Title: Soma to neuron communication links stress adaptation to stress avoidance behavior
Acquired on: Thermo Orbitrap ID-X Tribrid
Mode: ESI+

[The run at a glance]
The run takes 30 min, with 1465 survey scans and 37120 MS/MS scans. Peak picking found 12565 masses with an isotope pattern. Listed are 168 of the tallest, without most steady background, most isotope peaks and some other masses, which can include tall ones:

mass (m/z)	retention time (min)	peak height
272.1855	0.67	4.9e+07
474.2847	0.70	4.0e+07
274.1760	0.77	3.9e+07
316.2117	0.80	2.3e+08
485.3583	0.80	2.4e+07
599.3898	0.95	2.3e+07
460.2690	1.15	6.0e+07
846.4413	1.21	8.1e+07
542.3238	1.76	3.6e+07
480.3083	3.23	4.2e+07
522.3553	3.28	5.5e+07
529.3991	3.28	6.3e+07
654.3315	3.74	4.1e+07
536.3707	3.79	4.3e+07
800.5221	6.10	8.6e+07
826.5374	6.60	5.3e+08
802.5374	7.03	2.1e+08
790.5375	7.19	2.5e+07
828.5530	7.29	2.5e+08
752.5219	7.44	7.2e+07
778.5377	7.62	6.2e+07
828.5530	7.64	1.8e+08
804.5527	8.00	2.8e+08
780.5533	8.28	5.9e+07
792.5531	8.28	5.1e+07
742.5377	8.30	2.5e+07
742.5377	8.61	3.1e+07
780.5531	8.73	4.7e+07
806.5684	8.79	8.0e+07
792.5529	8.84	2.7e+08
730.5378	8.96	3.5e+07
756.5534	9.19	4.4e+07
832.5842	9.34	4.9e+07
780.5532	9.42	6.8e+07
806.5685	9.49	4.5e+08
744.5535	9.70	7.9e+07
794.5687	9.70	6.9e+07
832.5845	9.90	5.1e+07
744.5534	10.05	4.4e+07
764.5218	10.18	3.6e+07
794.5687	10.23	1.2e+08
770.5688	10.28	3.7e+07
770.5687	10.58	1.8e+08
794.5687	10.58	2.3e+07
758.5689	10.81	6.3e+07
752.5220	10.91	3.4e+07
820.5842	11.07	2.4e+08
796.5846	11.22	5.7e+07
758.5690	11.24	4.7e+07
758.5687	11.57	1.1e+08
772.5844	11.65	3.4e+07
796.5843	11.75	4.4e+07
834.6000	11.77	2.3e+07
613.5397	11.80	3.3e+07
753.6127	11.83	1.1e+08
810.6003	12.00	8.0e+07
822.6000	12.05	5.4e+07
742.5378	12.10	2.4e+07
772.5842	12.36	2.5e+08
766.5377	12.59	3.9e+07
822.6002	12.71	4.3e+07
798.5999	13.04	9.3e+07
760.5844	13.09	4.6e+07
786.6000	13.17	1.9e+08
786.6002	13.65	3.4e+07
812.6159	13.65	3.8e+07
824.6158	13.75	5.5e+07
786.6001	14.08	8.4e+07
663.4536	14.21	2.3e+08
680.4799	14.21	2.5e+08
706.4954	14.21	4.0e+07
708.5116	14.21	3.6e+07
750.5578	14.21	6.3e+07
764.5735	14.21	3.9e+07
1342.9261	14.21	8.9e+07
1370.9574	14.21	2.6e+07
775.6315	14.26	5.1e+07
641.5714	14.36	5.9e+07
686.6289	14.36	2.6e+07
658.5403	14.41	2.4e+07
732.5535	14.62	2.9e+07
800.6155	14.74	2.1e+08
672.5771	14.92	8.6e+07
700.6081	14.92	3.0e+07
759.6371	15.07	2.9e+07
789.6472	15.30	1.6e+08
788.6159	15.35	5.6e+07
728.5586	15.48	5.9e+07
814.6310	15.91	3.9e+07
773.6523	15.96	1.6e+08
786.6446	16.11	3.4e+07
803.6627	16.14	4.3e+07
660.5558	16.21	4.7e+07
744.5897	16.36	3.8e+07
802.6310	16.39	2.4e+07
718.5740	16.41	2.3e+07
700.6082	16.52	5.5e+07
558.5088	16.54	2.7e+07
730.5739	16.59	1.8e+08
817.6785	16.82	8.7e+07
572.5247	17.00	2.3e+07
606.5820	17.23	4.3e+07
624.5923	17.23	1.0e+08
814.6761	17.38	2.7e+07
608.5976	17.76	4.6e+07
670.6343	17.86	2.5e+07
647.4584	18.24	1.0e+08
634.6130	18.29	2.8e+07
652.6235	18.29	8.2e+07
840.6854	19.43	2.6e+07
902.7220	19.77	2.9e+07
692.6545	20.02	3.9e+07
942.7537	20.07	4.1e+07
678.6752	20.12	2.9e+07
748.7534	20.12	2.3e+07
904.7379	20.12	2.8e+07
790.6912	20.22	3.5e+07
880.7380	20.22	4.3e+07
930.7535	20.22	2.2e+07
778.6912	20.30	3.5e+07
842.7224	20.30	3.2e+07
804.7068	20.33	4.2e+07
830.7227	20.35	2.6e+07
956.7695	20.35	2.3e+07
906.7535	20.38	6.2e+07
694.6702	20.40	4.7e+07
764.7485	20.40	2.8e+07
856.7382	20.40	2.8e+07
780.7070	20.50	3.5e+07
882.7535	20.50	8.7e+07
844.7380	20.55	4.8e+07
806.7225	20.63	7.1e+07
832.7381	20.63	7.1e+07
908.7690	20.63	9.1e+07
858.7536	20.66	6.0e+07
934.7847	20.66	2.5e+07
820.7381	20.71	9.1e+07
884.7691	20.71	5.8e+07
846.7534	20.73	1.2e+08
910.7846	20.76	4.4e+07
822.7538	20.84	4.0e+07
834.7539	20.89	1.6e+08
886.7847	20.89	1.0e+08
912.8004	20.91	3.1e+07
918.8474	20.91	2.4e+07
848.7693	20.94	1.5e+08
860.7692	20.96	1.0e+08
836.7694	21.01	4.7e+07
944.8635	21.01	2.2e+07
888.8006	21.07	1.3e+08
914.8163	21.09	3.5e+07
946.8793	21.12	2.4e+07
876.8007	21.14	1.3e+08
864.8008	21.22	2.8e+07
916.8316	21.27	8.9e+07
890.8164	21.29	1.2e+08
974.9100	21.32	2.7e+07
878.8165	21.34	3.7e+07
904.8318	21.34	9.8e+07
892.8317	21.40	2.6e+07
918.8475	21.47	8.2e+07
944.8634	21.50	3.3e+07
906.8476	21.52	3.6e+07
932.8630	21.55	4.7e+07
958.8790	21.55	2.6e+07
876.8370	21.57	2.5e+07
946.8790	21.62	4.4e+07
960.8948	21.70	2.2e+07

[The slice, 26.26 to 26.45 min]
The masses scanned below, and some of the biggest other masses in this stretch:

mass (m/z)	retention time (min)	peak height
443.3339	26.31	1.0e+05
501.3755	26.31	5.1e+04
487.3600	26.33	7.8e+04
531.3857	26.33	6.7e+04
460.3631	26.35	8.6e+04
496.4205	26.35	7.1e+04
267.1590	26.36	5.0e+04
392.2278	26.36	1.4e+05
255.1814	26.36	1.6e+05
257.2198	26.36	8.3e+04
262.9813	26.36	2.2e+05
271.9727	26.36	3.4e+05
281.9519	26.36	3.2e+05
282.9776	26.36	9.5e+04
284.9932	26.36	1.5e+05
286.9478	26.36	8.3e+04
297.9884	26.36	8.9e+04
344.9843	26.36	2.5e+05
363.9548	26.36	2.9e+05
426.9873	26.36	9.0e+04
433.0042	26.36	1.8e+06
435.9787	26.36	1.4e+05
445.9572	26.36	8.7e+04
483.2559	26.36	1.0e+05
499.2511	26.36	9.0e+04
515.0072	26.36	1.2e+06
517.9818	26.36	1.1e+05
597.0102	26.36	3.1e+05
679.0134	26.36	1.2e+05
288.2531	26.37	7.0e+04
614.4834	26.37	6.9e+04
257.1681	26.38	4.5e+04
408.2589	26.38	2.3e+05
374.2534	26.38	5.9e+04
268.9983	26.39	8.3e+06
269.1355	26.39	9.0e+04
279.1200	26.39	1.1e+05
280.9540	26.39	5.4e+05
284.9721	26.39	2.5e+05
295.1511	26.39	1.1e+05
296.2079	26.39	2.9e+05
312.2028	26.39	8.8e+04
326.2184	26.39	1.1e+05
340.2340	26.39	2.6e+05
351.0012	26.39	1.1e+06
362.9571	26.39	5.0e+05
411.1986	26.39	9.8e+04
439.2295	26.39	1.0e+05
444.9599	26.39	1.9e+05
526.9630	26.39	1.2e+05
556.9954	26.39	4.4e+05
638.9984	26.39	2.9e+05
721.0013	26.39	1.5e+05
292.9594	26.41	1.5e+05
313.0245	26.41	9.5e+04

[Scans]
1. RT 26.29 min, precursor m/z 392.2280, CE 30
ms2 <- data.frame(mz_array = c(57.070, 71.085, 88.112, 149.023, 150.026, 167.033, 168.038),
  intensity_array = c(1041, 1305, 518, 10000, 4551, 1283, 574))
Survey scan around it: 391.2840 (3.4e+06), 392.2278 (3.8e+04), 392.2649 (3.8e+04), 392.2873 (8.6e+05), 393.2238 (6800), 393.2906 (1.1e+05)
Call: Ion formula probably C18H34NO8+. This spectrum alone may not be enough to confirm it. The spectrum may be mixed.
Assigned peaks:
- m/z 57.070 C4H9+
- m/z 71.085 C5H11+
- m/z 149.023 C8H5O3+
- m/z 167.033 C8H7O4+

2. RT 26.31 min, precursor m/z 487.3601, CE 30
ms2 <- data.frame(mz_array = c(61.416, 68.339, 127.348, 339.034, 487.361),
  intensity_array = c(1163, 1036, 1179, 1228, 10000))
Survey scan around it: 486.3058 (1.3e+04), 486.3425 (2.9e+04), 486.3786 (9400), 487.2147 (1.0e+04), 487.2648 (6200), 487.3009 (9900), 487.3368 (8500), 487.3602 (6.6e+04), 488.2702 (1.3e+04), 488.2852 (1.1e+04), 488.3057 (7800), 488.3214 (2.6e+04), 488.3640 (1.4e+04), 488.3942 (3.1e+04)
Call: Ion formula C25H52NaO7+; adduct and structure open. This ion alone may not settle the call.

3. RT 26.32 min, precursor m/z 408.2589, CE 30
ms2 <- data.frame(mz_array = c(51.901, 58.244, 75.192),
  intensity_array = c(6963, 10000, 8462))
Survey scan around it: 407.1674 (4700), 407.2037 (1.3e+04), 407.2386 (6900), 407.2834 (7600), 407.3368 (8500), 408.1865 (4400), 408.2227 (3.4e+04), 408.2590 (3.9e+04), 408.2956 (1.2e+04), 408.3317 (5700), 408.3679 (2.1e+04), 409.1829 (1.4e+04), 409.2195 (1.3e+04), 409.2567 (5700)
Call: Ion formula probably C19H38NO8+. This scan alone may not settle the call. Much of the strong signal is not assigned to this ion. The spectrum may be mixed.

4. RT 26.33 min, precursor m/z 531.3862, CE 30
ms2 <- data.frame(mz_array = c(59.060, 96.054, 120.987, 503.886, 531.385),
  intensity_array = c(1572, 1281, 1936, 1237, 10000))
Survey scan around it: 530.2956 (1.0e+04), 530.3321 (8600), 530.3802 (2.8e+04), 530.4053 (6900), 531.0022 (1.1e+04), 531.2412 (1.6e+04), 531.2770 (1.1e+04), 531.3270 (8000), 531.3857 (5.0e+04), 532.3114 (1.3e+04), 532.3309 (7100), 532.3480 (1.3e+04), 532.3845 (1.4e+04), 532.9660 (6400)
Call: Ion formula C27H56NaO8+; adduct and structure open. This ion alone may not settle the call. The spectrum may be mixed.

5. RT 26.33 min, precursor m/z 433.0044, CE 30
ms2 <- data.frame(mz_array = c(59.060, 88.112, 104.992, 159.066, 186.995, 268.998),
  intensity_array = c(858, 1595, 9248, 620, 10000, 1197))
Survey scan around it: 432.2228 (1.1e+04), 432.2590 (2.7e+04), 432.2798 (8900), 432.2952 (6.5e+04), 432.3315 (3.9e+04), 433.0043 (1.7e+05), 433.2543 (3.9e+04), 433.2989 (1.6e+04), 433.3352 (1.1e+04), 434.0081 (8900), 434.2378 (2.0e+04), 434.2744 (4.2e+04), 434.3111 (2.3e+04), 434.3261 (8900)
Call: Likely salt cluster ion: C10H15O10Na6+. The spectrum may be mixed.

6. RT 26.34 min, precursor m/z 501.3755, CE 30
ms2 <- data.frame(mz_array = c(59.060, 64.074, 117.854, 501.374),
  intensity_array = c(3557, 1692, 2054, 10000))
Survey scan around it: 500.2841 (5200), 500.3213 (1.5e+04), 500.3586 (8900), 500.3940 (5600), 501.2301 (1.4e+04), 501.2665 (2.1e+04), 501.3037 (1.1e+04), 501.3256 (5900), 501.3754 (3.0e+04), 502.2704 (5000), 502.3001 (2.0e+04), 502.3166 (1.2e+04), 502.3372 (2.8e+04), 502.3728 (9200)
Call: Ion formula probably C26H54NaO7+. This ion alone may not settle the call. The spectrum may be mixed.

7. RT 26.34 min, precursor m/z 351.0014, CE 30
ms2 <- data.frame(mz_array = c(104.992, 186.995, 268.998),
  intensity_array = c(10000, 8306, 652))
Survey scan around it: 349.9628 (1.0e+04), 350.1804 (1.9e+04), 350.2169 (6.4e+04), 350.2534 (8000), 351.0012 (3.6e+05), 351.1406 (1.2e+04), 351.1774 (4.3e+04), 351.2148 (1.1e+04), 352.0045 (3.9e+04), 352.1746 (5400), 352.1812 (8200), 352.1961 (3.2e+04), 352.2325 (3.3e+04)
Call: Likely salt cluster ion: C8H12O8Na5+.

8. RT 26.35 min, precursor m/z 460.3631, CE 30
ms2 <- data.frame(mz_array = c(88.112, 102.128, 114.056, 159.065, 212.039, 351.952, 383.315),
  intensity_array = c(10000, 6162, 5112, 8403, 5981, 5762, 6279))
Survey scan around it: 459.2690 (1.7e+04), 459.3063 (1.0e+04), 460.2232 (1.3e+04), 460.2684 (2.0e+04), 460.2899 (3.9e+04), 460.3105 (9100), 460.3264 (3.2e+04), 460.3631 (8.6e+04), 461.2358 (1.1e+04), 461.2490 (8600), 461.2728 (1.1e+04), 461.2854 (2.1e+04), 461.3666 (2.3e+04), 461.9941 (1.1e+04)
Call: Ion formula C25H50NO6+; adduct and structure open.
Assigned peaks:
- m/z 159.065 C7H11O4+
- m/z 383.315 C23H43O4+ (C2H7NO2 lost)

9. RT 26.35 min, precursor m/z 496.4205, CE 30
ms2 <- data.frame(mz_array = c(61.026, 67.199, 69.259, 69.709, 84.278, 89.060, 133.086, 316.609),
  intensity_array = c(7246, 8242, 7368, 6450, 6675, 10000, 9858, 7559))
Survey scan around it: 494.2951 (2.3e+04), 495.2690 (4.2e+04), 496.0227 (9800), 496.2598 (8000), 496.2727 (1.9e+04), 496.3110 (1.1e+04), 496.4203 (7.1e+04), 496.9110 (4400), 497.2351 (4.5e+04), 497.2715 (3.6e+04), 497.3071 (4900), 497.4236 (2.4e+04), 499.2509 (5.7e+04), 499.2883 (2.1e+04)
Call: Ion formula probably C26H58NO7+. Much of the strong signal is not assigned to this ion.

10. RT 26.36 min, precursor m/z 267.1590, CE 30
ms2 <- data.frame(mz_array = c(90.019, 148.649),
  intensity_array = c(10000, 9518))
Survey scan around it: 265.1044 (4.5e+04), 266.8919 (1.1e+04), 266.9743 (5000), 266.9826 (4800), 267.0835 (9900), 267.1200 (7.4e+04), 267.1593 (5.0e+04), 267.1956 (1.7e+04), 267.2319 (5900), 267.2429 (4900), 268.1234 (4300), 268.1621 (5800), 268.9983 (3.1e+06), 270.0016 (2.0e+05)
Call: Ion formula probably C15H23O4+. This scan alone may not settle the call. The spectrum may be mixed.

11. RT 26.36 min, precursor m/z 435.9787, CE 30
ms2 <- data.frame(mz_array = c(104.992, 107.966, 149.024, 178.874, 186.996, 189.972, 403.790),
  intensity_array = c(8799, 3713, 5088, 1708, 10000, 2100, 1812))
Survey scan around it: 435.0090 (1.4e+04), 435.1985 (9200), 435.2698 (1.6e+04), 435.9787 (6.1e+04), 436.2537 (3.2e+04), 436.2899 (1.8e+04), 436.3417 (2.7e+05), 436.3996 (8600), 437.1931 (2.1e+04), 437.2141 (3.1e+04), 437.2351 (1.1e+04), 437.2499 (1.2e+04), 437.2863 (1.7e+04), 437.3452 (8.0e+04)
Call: Likely salt cluster ion: C8H12NO11Na6+. The spectrum may be mixed.

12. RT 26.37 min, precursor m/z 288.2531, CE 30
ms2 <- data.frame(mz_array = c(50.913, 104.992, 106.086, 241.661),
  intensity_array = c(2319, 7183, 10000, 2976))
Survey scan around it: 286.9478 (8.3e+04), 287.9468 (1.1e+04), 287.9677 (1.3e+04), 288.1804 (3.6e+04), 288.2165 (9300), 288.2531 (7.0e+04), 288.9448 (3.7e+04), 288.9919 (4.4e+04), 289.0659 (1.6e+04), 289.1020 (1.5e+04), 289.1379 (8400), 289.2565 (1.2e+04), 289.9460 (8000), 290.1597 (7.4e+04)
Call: Tentatively Lauryl diethanolamide, CCCCCCCCCCCC(=O)N(CCO)CCO or a related isomer (C16H33NO3, [M+H]+). Much of the strong signal is not assigned to this ion. The spectrum may be mixed.

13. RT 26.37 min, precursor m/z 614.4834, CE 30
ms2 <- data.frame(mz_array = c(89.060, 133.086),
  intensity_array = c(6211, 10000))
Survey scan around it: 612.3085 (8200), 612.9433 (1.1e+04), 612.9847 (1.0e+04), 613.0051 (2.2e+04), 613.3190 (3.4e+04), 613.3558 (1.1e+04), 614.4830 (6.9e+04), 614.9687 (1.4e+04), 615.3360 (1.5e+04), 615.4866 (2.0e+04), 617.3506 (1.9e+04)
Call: Likely formula C31H64O10 ([M+NH4]+, ion C31H68NO10+). Likely class: Organooxygen compounds.
Assigned peaks:
- m/z 89.060 C4H9O2+
- m/z 133.086 C6H13O3+

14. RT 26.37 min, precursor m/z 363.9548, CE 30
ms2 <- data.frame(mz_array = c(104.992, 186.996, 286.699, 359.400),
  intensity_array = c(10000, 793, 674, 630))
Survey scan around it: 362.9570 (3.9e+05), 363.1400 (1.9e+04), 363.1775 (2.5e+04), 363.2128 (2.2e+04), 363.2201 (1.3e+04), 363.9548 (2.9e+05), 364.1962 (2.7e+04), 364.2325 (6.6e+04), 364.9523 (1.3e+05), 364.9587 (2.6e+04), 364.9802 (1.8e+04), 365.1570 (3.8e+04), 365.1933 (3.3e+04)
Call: Likely salt cluster ion: C6H11NO8PNa3K+. This scan alone may not settle the call.

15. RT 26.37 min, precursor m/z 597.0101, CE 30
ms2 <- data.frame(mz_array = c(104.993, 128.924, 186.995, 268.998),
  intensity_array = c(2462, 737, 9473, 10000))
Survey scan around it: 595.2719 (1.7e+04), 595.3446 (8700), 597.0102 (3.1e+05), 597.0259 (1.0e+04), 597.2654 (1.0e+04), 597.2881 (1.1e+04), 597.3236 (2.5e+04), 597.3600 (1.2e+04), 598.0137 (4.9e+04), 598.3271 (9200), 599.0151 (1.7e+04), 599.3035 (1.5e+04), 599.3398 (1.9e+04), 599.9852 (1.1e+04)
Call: Likely salt cluster ion: C14H21O14Na8+.

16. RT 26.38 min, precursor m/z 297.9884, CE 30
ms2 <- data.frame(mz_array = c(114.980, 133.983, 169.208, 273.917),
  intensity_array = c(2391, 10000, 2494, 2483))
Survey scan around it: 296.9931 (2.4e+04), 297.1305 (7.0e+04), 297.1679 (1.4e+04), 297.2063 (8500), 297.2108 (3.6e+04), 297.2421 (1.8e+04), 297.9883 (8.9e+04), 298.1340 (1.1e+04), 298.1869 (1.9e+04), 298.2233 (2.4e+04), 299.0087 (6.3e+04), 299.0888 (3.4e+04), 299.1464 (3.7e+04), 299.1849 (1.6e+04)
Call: Likely inorganic or metal-containing ion. The spectrum may be mixed.

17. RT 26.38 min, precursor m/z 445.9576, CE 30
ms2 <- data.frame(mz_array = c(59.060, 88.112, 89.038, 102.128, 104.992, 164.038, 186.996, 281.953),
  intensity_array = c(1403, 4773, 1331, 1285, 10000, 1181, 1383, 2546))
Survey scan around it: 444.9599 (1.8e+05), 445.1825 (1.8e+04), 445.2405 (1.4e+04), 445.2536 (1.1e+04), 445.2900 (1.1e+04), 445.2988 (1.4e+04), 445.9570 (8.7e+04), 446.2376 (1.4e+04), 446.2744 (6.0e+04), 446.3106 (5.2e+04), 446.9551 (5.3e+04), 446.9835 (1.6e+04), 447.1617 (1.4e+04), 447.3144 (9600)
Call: By mass alone: 102.128 C6H16N+, 89.038 C7H5+, 88.112 C5H14N+, 59.060 C2H7N2+. No formula scored well. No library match. The spectrum may be mixed.

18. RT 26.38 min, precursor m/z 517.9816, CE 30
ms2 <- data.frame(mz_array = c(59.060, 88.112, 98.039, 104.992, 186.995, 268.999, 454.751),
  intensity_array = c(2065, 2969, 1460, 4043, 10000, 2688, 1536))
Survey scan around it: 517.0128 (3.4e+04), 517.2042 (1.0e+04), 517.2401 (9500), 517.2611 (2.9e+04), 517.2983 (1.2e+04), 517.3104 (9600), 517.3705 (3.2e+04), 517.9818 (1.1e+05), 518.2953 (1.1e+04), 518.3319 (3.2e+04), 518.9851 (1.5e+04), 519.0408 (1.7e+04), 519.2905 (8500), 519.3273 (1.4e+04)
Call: Likely salt cluster ion: C10H15NO13Na7+. The spectrum may be mixed.

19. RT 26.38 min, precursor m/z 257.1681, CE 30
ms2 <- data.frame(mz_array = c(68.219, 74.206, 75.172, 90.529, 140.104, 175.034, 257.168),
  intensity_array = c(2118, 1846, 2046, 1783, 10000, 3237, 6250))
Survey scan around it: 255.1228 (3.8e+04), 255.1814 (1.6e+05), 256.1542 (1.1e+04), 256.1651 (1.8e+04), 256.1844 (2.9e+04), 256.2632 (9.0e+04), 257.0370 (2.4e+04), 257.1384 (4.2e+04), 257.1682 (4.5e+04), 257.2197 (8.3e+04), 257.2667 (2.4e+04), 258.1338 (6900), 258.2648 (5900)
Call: Ion formula probably C13H25N2OS+. This scan alone may not settle the call. Much of the strong signal is not assigned to this ion. The spectrum may be mixed.

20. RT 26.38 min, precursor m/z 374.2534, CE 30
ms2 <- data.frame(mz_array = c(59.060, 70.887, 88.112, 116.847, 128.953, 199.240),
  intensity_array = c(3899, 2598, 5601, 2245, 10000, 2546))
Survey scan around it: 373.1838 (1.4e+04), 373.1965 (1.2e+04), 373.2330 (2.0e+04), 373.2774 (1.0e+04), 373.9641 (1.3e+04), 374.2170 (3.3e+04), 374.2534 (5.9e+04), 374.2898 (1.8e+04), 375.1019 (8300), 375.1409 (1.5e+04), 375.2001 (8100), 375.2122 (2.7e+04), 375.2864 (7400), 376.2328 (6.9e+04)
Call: By mass alone: 88.112 C5H14N+, 59.060 C2H7N2+. No formula scored well. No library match. The spectrum may be mixed.

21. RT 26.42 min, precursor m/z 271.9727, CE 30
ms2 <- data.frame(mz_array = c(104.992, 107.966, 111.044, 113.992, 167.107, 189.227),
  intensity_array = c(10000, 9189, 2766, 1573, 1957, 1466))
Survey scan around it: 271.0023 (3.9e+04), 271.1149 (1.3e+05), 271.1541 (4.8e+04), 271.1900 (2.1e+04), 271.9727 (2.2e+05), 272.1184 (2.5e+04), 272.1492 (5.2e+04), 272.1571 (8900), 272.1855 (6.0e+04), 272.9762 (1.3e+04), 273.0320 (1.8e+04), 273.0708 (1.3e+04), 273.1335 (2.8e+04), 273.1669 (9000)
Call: Likely salt cluster ion: C4H6NO7Na4+.

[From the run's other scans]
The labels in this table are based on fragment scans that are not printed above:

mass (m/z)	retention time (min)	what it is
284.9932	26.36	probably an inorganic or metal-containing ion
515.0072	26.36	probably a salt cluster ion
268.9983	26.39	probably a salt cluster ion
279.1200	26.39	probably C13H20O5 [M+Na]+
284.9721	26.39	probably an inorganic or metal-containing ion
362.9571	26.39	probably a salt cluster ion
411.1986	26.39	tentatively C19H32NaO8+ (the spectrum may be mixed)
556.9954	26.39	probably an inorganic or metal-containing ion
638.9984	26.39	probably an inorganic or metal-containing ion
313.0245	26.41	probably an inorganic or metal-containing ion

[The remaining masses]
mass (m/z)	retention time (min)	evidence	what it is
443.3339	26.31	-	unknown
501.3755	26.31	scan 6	tentatively C26H54NaO7+ (the spectrum may be mixed)
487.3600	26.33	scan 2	probably C25H52NaO7+
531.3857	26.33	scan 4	probably C27H56NaO8+ (the spectrum may be mixed)
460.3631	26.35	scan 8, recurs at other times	C25H50NO6+ (perhaps background, or a peak's tail)
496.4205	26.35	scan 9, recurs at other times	tentatively C26H58NO7+ (the spectrum may be mixed) (perhaps background, or a peak's tail)
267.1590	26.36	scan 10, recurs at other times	tentatively C15H23O4+ (the spectrum may be mixed) (perhaps background, or a peak's tail)
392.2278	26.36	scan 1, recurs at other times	tentatively C18H34NO8+ (the spectrum may be mixed) (perhaps background, or a peak's tail)
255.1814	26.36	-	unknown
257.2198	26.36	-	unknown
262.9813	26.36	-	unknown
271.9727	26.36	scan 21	probably a salt cluster ion
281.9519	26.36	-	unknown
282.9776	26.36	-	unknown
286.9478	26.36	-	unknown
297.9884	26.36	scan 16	probably an inorganic or metal-containing ion
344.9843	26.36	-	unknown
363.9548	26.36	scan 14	probably a salt cluster ion
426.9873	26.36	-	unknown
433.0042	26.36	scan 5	probably a salt cluster ion
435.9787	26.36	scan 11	probably a salt cluster ion
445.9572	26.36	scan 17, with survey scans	probably an isotope peak of 444.9599
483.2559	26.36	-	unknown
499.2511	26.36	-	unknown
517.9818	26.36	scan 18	probably a salt cluster ion
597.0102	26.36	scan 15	probably a salt cluster ion
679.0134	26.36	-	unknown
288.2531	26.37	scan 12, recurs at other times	tentatively Lauryl diethanolamide or an isomer, C16H33NO3 [M+H]+ (the spectrum may be mixed), usually a lab contaminant (perhaps background, or a peak's tail)
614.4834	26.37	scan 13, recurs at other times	probably C31H64O10 [M+NH4]+ (perhaps background, or a peak's tail)
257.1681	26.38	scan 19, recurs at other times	tentatively C13H25N2OS+ (the spectrum may be mixed) (perhaps background, or a peak's tail)
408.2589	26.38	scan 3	tentatively C19H38NO8+ (the spectrum may be mixed)
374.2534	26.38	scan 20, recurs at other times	unknown (perhaps background, or a peak's tail)
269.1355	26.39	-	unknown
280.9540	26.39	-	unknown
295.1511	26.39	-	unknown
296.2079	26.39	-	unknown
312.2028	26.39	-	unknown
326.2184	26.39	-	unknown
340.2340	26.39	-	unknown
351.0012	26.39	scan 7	probably a salt cluster ion
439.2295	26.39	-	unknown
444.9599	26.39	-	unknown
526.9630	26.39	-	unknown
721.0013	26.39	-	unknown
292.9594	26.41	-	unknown